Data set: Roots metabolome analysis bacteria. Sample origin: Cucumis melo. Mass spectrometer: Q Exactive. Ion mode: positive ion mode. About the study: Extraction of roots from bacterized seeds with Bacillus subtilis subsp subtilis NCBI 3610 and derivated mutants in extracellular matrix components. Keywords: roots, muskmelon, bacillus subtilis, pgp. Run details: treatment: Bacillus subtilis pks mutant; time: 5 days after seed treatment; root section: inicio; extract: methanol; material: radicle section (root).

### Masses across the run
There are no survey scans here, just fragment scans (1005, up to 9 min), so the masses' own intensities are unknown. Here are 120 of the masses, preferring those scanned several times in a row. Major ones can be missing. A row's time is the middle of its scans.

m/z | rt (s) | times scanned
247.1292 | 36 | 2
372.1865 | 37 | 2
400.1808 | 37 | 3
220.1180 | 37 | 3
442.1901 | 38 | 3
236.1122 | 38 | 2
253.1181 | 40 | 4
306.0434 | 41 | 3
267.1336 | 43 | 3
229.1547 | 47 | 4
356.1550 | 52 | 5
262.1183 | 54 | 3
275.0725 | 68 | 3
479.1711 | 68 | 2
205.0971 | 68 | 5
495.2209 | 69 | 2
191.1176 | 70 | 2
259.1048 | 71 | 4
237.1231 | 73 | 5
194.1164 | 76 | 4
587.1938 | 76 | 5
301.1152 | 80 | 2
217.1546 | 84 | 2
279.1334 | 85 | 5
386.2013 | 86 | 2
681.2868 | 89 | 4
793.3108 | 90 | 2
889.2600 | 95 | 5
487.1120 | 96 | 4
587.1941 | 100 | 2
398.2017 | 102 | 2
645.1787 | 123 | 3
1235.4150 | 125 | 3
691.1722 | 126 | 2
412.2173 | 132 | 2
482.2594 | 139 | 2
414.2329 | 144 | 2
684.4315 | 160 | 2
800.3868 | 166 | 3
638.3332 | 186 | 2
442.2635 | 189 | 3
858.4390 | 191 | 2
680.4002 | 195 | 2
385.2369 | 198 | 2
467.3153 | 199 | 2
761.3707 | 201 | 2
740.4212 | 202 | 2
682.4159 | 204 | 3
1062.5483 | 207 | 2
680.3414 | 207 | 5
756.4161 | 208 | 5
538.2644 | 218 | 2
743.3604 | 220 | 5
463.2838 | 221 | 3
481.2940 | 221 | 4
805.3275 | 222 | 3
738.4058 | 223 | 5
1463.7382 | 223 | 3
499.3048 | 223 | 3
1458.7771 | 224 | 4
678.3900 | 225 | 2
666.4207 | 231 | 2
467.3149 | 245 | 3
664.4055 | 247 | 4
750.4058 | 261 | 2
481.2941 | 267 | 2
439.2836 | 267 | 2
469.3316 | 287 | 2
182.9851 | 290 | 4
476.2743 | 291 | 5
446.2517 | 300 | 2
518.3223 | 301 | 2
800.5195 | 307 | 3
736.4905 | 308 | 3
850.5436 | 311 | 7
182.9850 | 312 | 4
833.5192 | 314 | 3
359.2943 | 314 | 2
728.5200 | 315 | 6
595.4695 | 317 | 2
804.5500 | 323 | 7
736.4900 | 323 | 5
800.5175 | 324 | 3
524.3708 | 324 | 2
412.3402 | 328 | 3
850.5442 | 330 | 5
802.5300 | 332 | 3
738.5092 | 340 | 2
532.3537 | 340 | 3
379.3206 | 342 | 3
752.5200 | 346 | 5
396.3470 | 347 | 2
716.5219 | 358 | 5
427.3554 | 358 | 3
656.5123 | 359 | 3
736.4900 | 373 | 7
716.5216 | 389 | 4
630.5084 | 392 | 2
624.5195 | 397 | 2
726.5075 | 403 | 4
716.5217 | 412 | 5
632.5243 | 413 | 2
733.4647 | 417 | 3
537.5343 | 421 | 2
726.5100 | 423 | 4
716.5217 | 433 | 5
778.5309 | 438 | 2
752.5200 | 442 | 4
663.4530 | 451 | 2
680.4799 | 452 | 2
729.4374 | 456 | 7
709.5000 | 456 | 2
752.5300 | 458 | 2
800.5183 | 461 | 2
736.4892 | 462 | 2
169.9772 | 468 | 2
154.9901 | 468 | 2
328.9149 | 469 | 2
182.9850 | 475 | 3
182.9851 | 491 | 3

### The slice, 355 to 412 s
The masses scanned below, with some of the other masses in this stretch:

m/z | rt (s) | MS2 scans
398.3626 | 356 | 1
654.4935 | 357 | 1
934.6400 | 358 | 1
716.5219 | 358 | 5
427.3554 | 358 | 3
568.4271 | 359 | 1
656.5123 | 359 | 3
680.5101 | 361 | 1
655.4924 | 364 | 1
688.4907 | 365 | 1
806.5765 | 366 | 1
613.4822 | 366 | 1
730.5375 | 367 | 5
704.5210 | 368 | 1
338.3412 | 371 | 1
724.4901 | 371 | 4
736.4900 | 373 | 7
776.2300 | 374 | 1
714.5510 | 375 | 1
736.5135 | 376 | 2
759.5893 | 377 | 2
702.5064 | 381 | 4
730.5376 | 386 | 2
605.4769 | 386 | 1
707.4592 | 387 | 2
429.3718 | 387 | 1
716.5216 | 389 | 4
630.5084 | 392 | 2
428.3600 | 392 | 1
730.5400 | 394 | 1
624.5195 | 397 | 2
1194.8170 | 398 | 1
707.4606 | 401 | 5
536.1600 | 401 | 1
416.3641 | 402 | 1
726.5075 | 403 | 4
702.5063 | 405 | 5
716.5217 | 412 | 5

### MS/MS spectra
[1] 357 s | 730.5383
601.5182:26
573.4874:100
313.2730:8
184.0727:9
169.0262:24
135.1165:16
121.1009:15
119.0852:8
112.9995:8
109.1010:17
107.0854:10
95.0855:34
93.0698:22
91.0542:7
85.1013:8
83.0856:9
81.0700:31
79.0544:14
Likely formula C40H73O8P ([M+NH4]+, ion C40H77NO8P+). Confidence 0.95. Likely class: Glycerophospholipids.
Peak assignments: 79.0544: C6H7+; 81.0700: C6H9+; 83.0856: C6H11+; 85.1013: C6H13+; 91.0542: C7H7+; 93.0698: C7H9+; 95.0855: C7H11+; 107.0854: C8H11+; 109.1010: C8H13+; 112.9995: CH6O4P+; 119.0852: C9H11+; 121.1009: C9H13+; 135.1165: C10H15+; 169.0262: C4H10O5P+; 184.0727: C5H15NO4P+; 313.2730: C19H37O3+; 573.4874: C37H65O4+; 601.5182: C39H69O4+
Ranked candidates for C40H73O8P [M+NH4]+: CCC=CCC=CCC=CCCCCCCCCCC(=O)OC(COC(=O)CCCCCCCCCCCCCCC)COP(=O)(O)OC (0.10); CCC=CCC=CCC=CCCCCCCCC(=O)OC(COC(=O)CCCCCCCCCCCCCCC)COP(=O)(O)OCCC (in silico) (0.05); CCC=CCC=CCC=CCCCCCCCC(=O)OC(COC(=O)CCCCCCCCCCCCCCCCC)COP(=O)(O)OC (0.04); not listed (0.81)

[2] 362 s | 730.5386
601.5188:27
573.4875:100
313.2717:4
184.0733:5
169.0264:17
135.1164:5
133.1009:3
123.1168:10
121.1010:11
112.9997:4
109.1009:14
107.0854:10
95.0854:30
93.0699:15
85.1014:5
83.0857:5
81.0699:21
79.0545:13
Best ion formula, uncertain: C40H77NO8P+. Confidence 0.77.
Peak assignments: 79.0545: C6H7+; 81.0699: C6H9+; 83.0857: C6H11+; 85.1014: C6H13+; 93.0699: C7H9+; 95.0854: C7H11+; 107.0854: C8H11+; 109.1009: C8H13+; 112.9997: CH6O4P+; 121.1010: C9H13+; 123.1168: C9H15+; 135.1164: C10H15+; 169.0264: C4H10O5P+; 184.0733: C5H15NO4P+; 573.4875: C37H65O4+; 601.5188: C39H69O4+

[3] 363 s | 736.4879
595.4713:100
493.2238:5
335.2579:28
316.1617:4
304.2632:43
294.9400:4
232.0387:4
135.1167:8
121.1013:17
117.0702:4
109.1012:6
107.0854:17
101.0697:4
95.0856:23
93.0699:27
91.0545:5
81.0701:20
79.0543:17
Lipid: PE 36:6 (C41H70NO8P, [M+H]+).
Peak assignments: 79.0543: C6H7+; 81.0701: C6H9+; 91.0545: C7H7+; 93.0699: C7H9+; 95.0856: C7H11+; 107.0854: C8H11+; 109.1012: C8H13+; 117.0702: C9H9+; 121.1013: C9H13+; 135.1167: C10H15+; 304.2632: C20H34NO+; 335.2579: C21H35O3+; 595.4713: C39H63O4+ (loss of C2H8NO4P)

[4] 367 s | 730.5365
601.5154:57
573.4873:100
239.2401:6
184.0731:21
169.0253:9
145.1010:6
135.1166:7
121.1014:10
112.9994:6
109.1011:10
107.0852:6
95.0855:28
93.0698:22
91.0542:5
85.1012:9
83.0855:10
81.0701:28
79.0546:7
Ion formula C40H77NO8P+; adduct and structure open. Confidence 0.95. Likely class: Glycerophospholipids.
Peak assignments: 79.0546: C6H7+; 81.0701: C6H9+; 83.0855: C6H11+; 85.1012: C6H13+; 91.0542: C7H7+; 93.0698: C7H9+; 95.0855: C7H11+; 107.0852: C8H11+; 109.1011: C8H13+; 112.9994: CH6O4P+; 121.1014: C9H13+; 135.1166: C10H15+; 145.1010: C11H13+; 169.0253: C4H10O5P+; 184.0731: C5H15NO4P+; 573.4873: C37H65O4+; 601.5154: C39H69O4+

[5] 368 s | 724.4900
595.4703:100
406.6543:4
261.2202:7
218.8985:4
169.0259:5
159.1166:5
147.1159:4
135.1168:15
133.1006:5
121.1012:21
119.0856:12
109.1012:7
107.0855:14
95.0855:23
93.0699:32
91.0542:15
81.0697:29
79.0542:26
Ion formula C38H72NNaO8P+; adduct and structure open. Another ion of the same compound would help confirm this. Confidence 0.91.
Peak assignments: 79.0542: C6H7+; 81.0697: C6H9+; 91.0542: C7H7+; 93.0699: C7H9+; 95.0855: C7H11+; 107.0855: C8H11+; 109.1012: C8H13+; 119.0856: C9H11+; 121.1012: C9H13+; 133.1006: C10H13+; 135.1168: C10H15+; 147.1159: C11H15+; 159.1166: C12H15+; 261.2202: C18H29O+

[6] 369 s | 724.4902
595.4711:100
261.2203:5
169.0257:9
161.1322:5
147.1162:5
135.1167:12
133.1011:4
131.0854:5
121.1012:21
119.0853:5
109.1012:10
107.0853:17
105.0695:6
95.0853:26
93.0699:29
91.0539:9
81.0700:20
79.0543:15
[M+NH4]+ of C40H67O8P; probably CCC=CCC=CCC=CCCCCCCCC(=O)OCC(COP(=O)(O)OC)OC(=O)CCCCCCCC=CCC=CCC=CCC or a near isomer. Confidence 0.80.
Peak assignments: 79.0543: C6H7+; 81.0700: C6H9+; 91.0539: C7H7+; 93.0699: C7H9+; 95.0853: C7H11+; 105.0695: C8H9+; 107.0853: C8H11+; 109.1012: C8H13+; 119.0853: C9H11+; 121.1012: C9H13+; 131.0854: C10H11+; 133.1011: C10H13+; 135.1167: C10H15+; 147.1162: C11H15+; 161.1322: C12H17+; 169.0257: C4H10O5P+; 261.2203: C18H29O+

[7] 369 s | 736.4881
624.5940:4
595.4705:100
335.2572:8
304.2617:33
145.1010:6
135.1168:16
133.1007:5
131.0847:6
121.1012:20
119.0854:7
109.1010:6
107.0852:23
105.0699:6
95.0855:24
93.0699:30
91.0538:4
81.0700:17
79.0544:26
Level 3: PE 36:6 | C41H70NO8P | [M+H]+.
Peak assignments: 79.0544: C6H7+; 81.0700: C6H9+; 93.0699: C7H9+; 95.0855: C7H11+; 105.0699: C8H9+; 107.0852: C8H11+; 109.1010: C8H13+; 119.0854: C9H11+; 121.1012: C9H13+; 131.0847: C10H11+; 133.1007: C10H13+; 135.1168: C10H15+; 145.1010: C11H13+; 304.2617: C20H34NO+; 335.2572: C21H35O3+; 595.4705: C39H63O4+ (loss of C2H8NO4P)

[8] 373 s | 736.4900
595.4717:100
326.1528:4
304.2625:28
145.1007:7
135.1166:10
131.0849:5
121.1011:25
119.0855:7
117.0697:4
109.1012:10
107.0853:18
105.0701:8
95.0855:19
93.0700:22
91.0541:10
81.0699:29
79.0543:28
Lipid: PE 36:6 (C41H70NO8P, [M+H]+). Sum composition; the individual chains are not resolved.
Peak assignments: 79.0543: C6H7+; 81.0699: C6H9+; 91.0541: C7H7+; 93.0700: C7H9+; 95.0855: C7H11+; 105.0701: C8H9+; 107.0853: C8H11+; 109.1012: C8H13+; 117.0697: C9H9+; 119.0855: C9H11+; 121.1011: C9H13+; 131.0849: C10H11+; 135.1166: C10H15+; 145.1007: C11H13+; 304.2625: C20H34NO+; 595.4717: C39H63O4+ (loss of C2H8NO4P)

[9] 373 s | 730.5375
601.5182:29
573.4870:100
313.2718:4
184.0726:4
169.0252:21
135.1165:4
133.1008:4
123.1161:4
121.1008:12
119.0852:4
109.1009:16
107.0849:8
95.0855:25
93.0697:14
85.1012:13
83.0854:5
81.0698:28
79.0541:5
Likely formula C40H73O8P ([M+NH4]+, ion C40H77NO8P+). Confidence 0.95. Likely class: Glycerophospholipids.
Peak assignments: 79.0541: C6H7+; 81.0698: C6H9+; 83.0854: C6H11+; 85.1012: C6H13+; 93.0697: C7H9+; 95.0855: C7H11+; 107.0849: C8H11+; 109.1009: C8H13+; 121.1008: C9H13+; 135.1165: C10H15+; 169.0252: C4H10O5P+; 184.0726: C5H15NO4P+; 313.2718: C19H37O3+; 573.4870: C37H65O4+; 601.5182: C39H69O4+
Ranked candidates for C40H73O8P [M+NH4]+: CCC=CCC=CCC=CCCCCCCCCCC(=O)OC(COC(=O)CCCCCCCCCCCCCCC)COP(=O)(O)OC (0.10); CCC=CCC=CCC=CCCCCCCCC(=O)OC(COC(=O)CCCCCCCCCCCCCCC)COP(=O)(O)OCCC (in silico) (0.05); CCC=CCC=CCC=CCCCCCCCC(=O)OC(COC(=O)CCCCCCCCCCCCCCCCC)COP(=O)(O)OC (0.04); not listed (0.81)

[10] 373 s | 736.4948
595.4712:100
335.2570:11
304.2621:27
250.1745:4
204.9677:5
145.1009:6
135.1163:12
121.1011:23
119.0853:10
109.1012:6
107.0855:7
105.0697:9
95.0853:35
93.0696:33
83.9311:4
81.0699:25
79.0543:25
Likely formula C41H70NO8P ([M+H]+, ion C41H71NO8P+). Confidence 0.99. Likely class: Glycerophospholipids.
Peak assignments: 79.0543: C6H7+; 81.0699: C6H9+; 93.0696: C7H9+; 95.0853: C7H11+; 105.0697: C8H9+; 107.0855: C8H11+; 109.1012: C8H13+; 119.0853: C9H11+; 121.1011: C9H13+; 135.1163: C10H15+; 145.1009: C11H13+; 304.2621: C20H34NO+; 335.2570: C21H35O3+; 595.4712: C39H63O4+ (loss of C2H8NO4P)

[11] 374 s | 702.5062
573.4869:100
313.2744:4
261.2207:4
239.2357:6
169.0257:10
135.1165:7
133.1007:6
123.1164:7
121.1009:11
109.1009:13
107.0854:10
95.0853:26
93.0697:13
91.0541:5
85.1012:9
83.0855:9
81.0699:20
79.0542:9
Ion formula C38H73NO8P+; adduct and structure open. Confidence 0.99. Likely class: Glycerophospholipids.
Peak assignments: 79.0542: C6H7+; 81.0699: C6H9+; 83.0855: C6H11+; 85.1012: C6H13+; 91.0541: C7H7+; 93.0697: C7H9+; 95.0853: C7H11+; 107.0854: C8H11+; 109.1009: C8H13+; 121.1009: C9H13+; 123.1164: C9H15+; 133.1007: C10H13+; 135.1165: C10H15+; 169.0257: C4H10O5P+; 239.2357: C16H31O+; 261.2207: C18H29O+; 313.2744: C19H37O3+; 573.4869: C37H65O4+

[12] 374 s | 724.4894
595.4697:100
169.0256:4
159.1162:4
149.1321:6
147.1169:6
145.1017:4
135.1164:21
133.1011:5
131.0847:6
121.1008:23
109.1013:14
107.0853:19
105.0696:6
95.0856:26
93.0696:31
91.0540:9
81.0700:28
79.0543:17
Ion formula C38H72NNaO8P+; adduct and structure open. Another ion of the same compound would help confirm this. Confidence 0.96.
Peak assignments: 79.0543: C6H7+; 81.0700: C6H9+; 91.0540: C7H7+; 93.0696: C7H9+; 95.0856: C7H11+; 105.0696: C8H9+; 107.0853: C8H11+; 109.1013: C8H13+; 121.1008: C9H13+; 131.0847: C10H11+; 133.1011: C10H13+; 135.1164: C10H15+; 145.1017: C11H13+; 147.1169: C11H15+; 149.1321: C11H17+; 159.1162: C12H15+

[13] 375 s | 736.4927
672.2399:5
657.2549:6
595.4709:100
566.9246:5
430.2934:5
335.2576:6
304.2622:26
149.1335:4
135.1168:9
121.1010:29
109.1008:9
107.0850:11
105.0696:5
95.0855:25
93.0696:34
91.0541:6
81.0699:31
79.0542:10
Level 3: PE 36:6 | C41H70NO8P | [M+H]+.
Peak assignments: 79.0542: C6H7+; 81.0699: C6H9+; 91.0541: C7H7+; 93.0696: C7H9+; 95.0855: C7H11+; 105.0696: C8H9+; 107.0850: C8H11+; 109.1008: C8H13+; 121.1010: C9H13+; 135.1168: C10H15+; 304.2622: C20H34NO+; 335.2576: C21H35O3+; 595.4709: C39H63O4+ (loss of C2H8NO4P)

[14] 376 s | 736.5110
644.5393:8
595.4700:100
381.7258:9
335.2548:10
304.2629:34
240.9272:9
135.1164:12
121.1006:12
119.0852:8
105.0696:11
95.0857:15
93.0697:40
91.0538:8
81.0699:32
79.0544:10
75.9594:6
Tentative formulas, best first: C38H75NO10P+, score 0.77; C40H70N3O9+, score 0.17. If right, neutral C38H74NO10P, [M+H]+. Assuming C38H75NO10P+: fragment formulas: 595.4700 C32H68O7P+, 304.2629 C20H34NO+, 135.1164 C10H15+, 121.1006 C9H13+, 119.0852 C9H11+, 105.0696 C8H9+, 95.0857 C7H11+, 93.0697 C7H9+, 91.0538 C7H7+, 81.0699 C6H9+, 79.0544 C6H7+.

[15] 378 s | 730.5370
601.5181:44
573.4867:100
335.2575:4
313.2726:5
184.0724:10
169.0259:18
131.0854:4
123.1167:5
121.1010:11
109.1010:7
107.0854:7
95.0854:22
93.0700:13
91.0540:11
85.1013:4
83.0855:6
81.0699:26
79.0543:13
Likely formula C40H73O8P ([M+NH4]+, ion C40H77NO8P+). Confidence 0.93. Likely class: Glycerophospholipids.
Peak assignments: 79.0543: C6H7+; 81.0699: C6H9+; 83.0855: C6H11+; 91.0540: C7H7+; 93.0700: C7H9+; 95.0854: C7H11+; 107.0854: C8H11+; 109.1010: C8H13+; 121.1010: C9H13+; 123.1167: C9H15+; 169.0259: C4H10O5P+; 184.0724: C5H15NO4P+; 313.2726: C19H37O3+; 335.2575: C21H35O3+; 573.4867: C37H65O4+; 601.5181: C39H69O4+
Ranked candidates for C40H73O8P [M+NH4]+: CCC=CCC=CCC=CCCCCCCCCCC(=O)OC(COC(=O)CCCCCCCCCCCCCCC)COP(=O)(O)OC (0.10); CCC=CCC=CCC=CCCCCCCCC(=O)OC(COC(=O)CCCCCCCCCCCCCCC)COP(=O)(O)OCCC (in silico) (0.05); CCC=CCC=CCC=CCCCCCCCC(=O)OC(COC(=O)CCCCCCCCCCCCCCCCC)COP(=O)(O)OC (0.04); not listed (0.81)

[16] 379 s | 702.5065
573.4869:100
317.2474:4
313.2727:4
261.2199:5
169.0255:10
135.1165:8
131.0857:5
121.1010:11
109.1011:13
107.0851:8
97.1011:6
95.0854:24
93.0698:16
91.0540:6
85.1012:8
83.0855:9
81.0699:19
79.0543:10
Ion formula C38H73NO8P+; adduct and structure open. Confidence 0.99. Likely class: Glycerophospholipids.
Peak assignments: 79.0543: C6H7+; 81.0699: C6H9+; 83.0855: C6H11+; 85.1012: C6H13+; 91.0540: C7H7+; 93.0698: C7H9+; 95.0854: C7H11+; 97.1011: C7H13+; 107.0851: C8H11+; 109.1011: C8H13+; 121.1010: C9H13+; 131.0857: C10H11+; 135.1165: C10H15+; 169.0255: C4H10O5P+; 261.2199: C18H29O+; 313.2727: C19H37O3+; 317.2474: C21H33O2+; 573.4869: C37H65O4+

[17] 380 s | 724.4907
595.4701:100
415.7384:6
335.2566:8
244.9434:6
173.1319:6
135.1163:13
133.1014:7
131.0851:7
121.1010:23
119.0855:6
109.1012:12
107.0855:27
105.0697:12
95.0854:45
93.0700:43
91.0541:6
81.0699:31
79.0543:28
[M+NH4]+ of C40H67O8P; probably CCC=CCC=CCC=CCCCCCCCC(=O)OCC(COP(=O)(O)OC)OC(=O)CCCCCCCC=CCC=CCC=CCC or a near isomer. Confidence 0.79.
Peak assignments: 79.0543: C6H7+; 81.0699: C6H9+; 91.0541: C7H7+; 93.0700: C7H9+; 95.0854: C7H11+; 105.0697: C8H9+; 107.0855: C8H11+; 109.1012: C8H13+; 119.0855: C9H11+; 121.1010: C9H13+; 131.0851: C10H11+; 133.1014: C10H13+; 135.1163: C10H15+; 173.1319: C13H17+; 335.2566: C21H35O3+

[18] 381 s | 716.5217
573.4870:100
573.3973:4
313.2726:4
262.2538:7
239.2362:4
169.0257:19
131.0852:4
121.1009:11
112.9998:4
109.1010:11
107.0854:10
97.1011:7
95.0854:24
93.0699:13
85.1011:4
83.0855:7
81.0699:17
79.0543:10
Likely formula C39H71O8P ([M+NH4]+, ion C39H75NO8P+). Confidence 0.97. Likely class: Glycerophospholipids.
Peak assignments: 79.0543: C6H7+; 81.0699: C6H9+; 83.0855: C6H11+; 85.1011: C6H13+; 93.0699: C7H9+; 95.0854: C7H11+; 97.1011: C7H13+; 107.0854: C8H11+; 109.1010: C8H13+; 112.9998: CH6O4P+; 121.1009: C9H13+; 169.0257: C4H10O5P+; 239.2362: C16H31O+; 262.2538: C18H32N+; 313.2726: C19H37O3+; 573.4870: C37H65O4+

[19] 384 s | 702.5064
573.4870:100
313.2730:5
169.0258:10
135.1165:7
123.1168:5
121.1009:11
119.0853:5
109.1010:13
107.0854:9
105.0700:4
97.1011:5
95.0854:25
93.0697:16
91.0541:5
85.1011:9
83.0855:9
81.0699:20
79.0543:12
Ion formula C38H73NO8P+; adduct and structure open. Confidence 0.99. Likely class: Glycerophospholipids.
Peak assignments: 79.0543: C6H7+; 81.0699: C6H9+; 83.0855: C6H11+; 85.1011: C6H13+; 91.0541: C7H7+; 93.0697: C7H9+; 95.0854: C7H11+; 97.1011: C7H13+; 105.0700: C8H9+; 107.0854: C8H11+; 109.1010: C8H13+; 119.0853: C9H11+; 121.1009: C9H13+; 123.1168: C9H15+; 135.1165: C10H15+; 169.0258: C4H10O5P+; 313.2730: C19H37O3+; 573.4870: C37H65O4+

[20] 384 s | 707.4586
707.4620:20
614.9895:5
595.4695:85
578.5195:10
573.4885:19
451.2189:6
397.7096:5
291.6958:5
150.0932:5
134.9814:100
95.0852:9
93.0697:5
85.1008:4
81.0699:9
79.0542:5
Likely formula C38H69O8P ([M+Na]+, ion C38H69NaO8P+). Confidence 0.93. Likely class: Glycerophospholipids.
Peak assignments: 79.0542: C6H7+; 81.0699: C6H9+; 85.1008: C6H13+; 93.0697: C7H9+; 95.0852: C7H11+; 134.9814: CH5NaO4P+; 573.4885: C37H65O4+ (loss of CH4NaO4P); 707.4620: C38H69NaO8P+ (precursor)

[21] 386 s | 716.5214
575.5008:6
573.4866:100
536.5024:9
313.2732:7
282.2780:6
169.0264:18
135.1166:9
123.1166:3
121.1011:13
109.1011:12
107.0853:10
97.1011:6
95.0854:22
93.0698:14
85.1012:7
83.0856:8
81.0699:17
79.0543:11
Likely formula C39H71O8P ([M+NH4]+, ion C39H75NO8P+). Confidence 0.97. Likely class: Glycerophospholipids.
Peak assignments: 79.0543: C6H7+; 81.0699: C6H9+; 83.0856: C6H11+; 85.1012: C6H13+; 93.0698: C7H9+; 95.0854: C7H11+; 97.1011: C7H13+; 107.0853: C8H11+; 109.1011: C8H13+; 121.1011: C9H13+; 135.1166: C10H15+; 169.0264: C4H10O5P+; 282.2780: C18H36NO+; 313.2732: C19H37O3+; 536.5024: C34H66NO3+ (loss of C5H9O5P); 573.4866: C37H65O4+; 575.5008: C37H67O4+ (loss of C2H8NO4P)

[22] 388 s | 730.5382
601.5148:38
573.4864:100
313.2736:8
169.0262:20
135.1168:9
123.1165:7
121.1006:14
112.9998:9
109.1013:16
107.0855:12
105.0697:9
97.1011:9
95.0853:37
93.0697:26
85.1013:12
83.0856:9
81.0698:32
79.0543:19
Likely formula C40H73O8P ([M+NH4]+, ion C40H77NO8P+). Confidence 0.95. Likely class: Glycerophospholipids.
Peak assignments: 79.0543: C6H7+; 81.0698: C6H9+; 83.0856: C6H11+; 85.1013: C6H13+; 93.0697: C7H9+; 95.0853: C7H11+; 97.1011: C7H13+; 105.0697: C8H9+; 107.0855: C8H11+; 109.1013: C8H13+; 112.9998: CH6O4P+; 121.1006: C9H13+; 123.1165: C9H15+; 135.1168: C10H15+; 169.0262: C4H10O5P+; 313.2736: C19H37O3+; 573.4864: C37H65O4+
Ranked candidates for C40H73O8P [M+NH4]+: CCC=CCC=CCC=CCCCCCCCCCC(=O)OC(COC(=O)CCCCCCCCCCCCCCC)COP(=O)(O)OC (0.10); CCC=CCC=CCC=CCCCCCCCC(=O)OC(COC(=O)CCCCCCCCCCCCCCC)COP(=O)(O)OCCC (in silico) (0.05); CCC=CCC=CCC=CCCCCCCCC(=O)OC(COC(=O)CCCCCCCCCCCCCCCCC)COP(=O)(O)OC (0.04); not listed (0.81)

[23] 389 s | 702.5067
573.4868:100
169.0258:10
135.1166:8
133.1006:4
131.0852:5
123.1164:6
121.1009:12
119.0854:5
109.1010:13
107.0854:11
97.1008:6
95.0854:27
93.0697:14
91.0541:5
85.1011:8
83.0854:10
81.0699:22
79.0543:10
Ion formula C38H73NO8P+; adduct and structure open. Confidence 0.99. Likely class: Glycerophospholipids.
Peak assignments: 79.0543: C6H7+; 81.0699: C6H9+; 83.0854: C6H11+; 85.1011: C6H13+; 91.0541: C7H7+; 93.0697: C7H9+; 95.0854: C7H11+; 97.1008: C7H13+; 107.0854: C8H11+; 109.1010: C8H13+; 119.0854: C9H11+; 121.1009: C9H13+; 123.1164: C9H15+; 131.0852: C10H11+; 133.1006: C10H13+; 135.1166: C10H15+; 169.0258: C4H10O5P+; 573.4868: C37H65O4+

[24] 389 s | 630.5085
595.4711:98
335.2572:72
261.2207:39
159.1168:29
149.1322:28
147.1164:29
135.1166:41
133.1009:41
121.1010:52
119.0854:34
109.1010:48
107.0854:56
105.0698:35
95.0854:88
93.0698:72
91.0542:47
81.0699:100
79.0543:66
[M+NH4]+ of DG 18:3_18:3, C39H64O5 (rule-based lipid annotation). Chain lengths come from the fragments; sn-positions and double-bond positions are open.
Peak assignments: 79.0543: C6H7+; 81.0699: C6H9+; 91.0542: C7H7+; 93.0698: C7H9+; 95.0854: C7H11+; 105.0698: C8H9+; 107.0854: C8H11+; 109.1010: C8H13+; 119.0854: C9H11+; 121.1010: C9H13+; 133.1009: C10H13+; 135.1166: C10H15+; 147.1164: C11H15+; 149.1322: C11H17+; 159.1168: C12H15+; 261.2207: C18H29O+; 335.2572: C21H35O3+; 595.4711: C39H63O4+ (loss of H2O + NH3)

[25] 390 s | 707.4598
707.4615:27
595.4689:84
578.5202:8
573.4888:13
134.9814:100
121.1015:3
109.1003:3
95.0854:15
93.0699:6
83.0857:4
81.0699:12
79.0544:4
Likely formula C38H69O8P ([M+Na]+, ion C38H69NaO8P+). Confidence 0.94. Likely class: Glycerophospholipids.
Peak assignments: 79.0544: C6H7+; 81.0699: C6H9+; 93.0699: C7H9+; 95.0854: C7H11+; 134.9814: CH5NaO4P+; 573.4888: C37H65O4+ (loss of CH4NaO4P); 707.4615: C38H69NaO8P+ (precursor)

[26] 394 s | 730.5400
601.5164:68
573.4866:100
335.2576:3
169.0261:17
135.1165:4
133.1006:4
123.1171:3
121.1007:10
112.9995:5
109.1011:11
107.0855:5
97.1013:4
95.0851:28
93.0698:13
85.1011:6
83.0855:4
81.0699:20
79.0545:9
Best ion formula, uncertain: C40H77NO8P+. Confidence 0.55.
Peak assignments: 79.0545: C6H7+; 81.0699: C6H9+; 83.0855: C6H11+; 85.1011: C6H13+; 93.0698: C7H9+; 95.0851: C7H11+; 97.1013: C7H13+; 107.0855: C8H11+; 109.1011: C8H13+; 112.9995: CH6O4P+; 121.1007: C9H13+; 169.0261: C4H10O5P+; 573.4866: C37H65O4+; 601.5164: C39H69O4+

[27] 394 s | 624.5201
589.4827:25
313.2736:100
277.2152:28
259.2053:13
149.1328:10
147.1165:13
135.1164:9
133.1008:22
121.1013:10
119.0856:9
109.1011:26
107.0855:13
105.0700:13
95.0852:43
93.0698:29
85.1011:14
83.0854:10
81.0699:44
Best ion formula, uncertain: C37H70NO6+.
Peak assignments: 81.0699: C6H9+; 83.0854: C6H11+; 85.1011: C6H13+; 93.0698: C7H9+; 95.0852: C7H11+; 105.0700: C8H9+; 107.0855: C8H11+; 109.1011: C8H13+; 119.0856: C9H11+; 121.1013: C9H13+; 133.1008: C10H13+; 135.1164: C10H15+; 147.1165: C11H15+; 149.1328: C11H17+; 259.2053: C18H27O+; 277.2152: C18H29O2+; 313.2736: C19H37O3+; 589.4827: C37H65O5+ (loss of H2O + NH3)

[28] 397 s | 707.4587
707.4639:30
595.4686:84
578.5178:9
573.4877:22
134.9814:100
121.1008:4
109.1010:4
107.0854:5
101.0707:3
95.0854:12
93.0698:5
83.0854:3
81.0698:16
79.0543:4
Likely formula C38H69O8P ([M+Na]+, ion C38H69NaO8P+). Confidence 0.94. Likely class: Glycerophospholipids.
Peak assignments: 79.0543: C6H7+; 81.0698: C6H9+; 93.0698: C7H9+; 95.0854: C7H11+; 107.0854: C8H11+; 109.1010: C8H13+; 134.9814: CH5NaO4P+; 573.4877: C37H65O4+ (loss of CH4NaO4P); 707.4639: C38H69NaO8P+ (precursor)

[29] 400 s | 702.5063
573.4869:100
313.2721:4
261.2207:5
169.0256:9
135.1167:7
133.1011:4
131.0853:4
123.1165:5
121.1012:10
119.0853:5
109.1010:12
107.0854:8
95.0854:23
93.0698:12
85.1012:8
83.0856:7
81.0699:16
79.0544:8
Ion formula C38H73NO8P+; adduct and structure open. Confidence 0.99. Likely class: Glycerophospholipids.
Peak assignments: 79.0544: C6H7+; 81.0699: C6H9+; 83.0856: C6H11+; 85.1012: C6H13+; 93.0698: C7H9+; 95.0854: C7H11+; 107.0854: C8H11+; 109.1010: C8H13+; 119.0853: C9H11+; 121.1012: C9H13+; 123.1165: C9H15+; 131.0853: C10H11+; 135.1167: C10H15+; 169.0256: C4H10O5P+; 261.2207: C18H29O+; 573.4869: C37H65O4+

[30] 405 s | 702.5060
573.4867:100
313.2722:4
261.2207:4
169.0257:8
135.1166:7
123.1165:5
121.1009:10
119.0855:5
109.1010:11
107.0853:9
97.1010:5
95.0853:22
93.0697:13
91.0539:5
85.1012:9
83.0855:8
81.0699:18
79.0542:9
Ion formula C38H73NO8P+; adduct and structure open. Confidence 0.99. Likely class: Glycerophospholipids.
Peak assignments: 79.0542: C6H7+; 81.0699: C6H9+; 83.0855: C6H11+; 85.1012: C6H13+; 91.0539: C7H7+; 93.0697: C7H9+; 95.0853: C7H11+; 97.1010: C7H13+; 107.0853: C8H11+; 109.1010: C8H13+; 119.0855: C9H11+; 121.1009: C9H13+; 123.1165: C9H15+; 135.1166: C10H15+; 169.0257: C4H10O5P+; 573.4867: C37H65O4+

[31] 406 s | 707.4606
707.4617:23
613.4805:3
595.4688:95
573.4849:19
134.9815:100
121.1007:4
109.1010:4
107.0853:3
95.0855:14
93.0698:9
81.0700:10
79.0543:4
Likely formula C38H69O8P ([M+Na]+, ion C38H69NaO8P+). Confidence 0.94. Likely class: Glycerophospholipids.
Peak assignments: 81.0700: C6H9+; 93.0698: C7H9+; 95.0855: C7H11+; 109.1010: C8H13+; 134.9815: CH5NaO4P+; 707.4617: C38H69NaO8P+ (precursor)

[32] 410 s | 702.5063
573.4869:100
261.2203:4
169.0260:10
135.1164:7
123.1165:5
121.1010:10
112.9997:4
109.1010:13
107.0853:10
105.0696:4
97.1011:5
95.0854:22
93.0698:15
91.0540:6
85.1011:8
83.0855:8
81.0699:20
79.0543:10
Ion formula C38H73NO8P+; adduct and structure open. Confidence 0.99. Likely class: Glycerophospholipids.
Peak assignments: 79.0543: C6H7+; 81.0699: C6H9+; 83.0855: C6H11+; 85.1011: C6H13+; 91.0540: C7H7+; 93.0698: C7H9+; 95.0854: C7H11+; 97.1011: C7H13+; 105.0696: C8H9+; 107.0853: C8H11+; 109.1010: C8H13+; 112.9997: CH6O4P+; 121.1010: C9H13+; 123.1165: C9H15+; 135.1164: C10H15+; 169.0260: C4H10O5P+; 261.2203: C18H29O+; 573.4869: C37H65O4+

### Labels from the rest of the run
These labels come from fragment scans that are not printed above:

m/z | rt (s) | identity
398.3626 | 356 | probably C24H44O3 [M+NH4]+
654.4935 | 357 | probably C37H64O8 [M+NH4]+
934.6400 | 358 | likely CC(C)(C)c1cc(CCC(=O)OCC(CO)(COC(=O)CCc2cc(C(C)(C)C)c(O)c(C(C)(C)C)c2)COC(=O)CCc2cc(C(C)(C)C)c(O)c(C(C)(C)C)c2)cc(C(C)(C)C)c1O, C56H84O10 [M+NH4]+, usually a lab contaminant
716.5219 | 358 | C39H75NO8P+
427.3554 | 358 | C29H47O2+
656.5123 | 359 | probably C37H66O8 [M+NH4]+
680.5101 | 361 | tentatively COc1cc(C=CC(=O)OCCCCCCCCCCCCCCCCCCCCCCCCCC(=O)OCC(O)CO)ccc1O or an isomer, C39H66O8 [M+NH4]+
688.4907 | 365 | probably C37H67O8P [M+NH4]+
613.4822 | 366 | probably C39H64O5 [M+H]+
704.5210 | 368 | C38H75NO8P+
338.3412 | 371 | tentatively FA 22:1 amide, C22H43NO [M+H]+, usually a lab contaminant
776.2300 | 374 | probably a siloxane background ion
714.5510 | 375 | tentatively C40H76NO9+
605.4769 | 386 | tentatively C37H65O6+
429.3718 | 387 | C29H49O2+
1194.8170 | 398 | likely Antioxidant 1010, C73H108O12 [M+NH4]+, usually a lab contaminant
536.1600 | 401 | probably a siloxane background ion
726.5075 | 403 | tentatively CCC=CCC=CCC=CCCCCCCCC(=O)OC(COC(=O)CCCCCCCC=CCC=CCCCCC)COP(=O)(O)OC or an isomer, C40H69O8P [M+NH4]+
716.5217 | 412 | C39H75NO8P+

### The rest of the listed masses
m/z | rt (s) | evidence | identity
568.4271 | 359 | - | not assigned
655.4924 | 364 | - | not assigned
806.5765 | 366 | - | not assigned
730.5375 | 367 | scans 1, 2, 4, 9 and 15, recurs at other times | probably C40H73O8P [M+NH4]+ (perhaps background, or a peak's tail)
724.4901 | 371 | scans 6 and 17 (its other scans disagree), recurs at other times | likely CCC=CCC=CCC=CCCCCCCCC(=O)OCC(COP(=O)(O)OC)OC(=O)CCCCCCCC=CCC=CCC=CCC or an isomer, C40H67O8P [M+NH4]+ (perhaps background, or a peak's tail)
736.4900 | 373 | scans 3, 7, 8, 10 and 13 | PE 36:6, C41H70NO8P [M+H]+
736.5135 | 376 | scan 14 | not assigned
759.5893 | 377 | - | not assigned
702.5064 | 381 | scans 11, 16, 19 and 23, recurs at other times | C38H73NO8P+ (perhaps background, or a peak's tail)
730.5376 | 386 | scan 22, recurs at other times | probably C40H73O8P [M+NH4]+ (perhaps background, or a peak's tail)
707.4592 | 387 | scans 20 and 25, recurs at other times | probably C38H69O8P [M+Na]+ (perhaps background, or a peak's tail)
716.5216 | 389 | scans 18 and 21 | probably C39H71O8P [M+NH4]+
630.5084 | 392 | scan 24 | DG 18:3_18:3, C39H64O5 [M+NH4]+
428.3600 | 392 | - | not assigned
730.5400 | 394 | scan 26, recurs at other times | tentatively C40H77NO8P+ (perhaps background, or a peak's tail)
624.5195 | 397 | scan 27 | tentatively C37H70NO6+
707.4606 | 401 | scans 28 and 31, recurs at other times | probably C38H69O8P [M+Na]+ (perhaps background, or a peak's tail)
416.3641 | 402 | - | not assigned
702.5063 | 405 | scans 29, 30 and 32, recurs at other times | C38H73NO8P+ (perhaps background, or a peak's tail)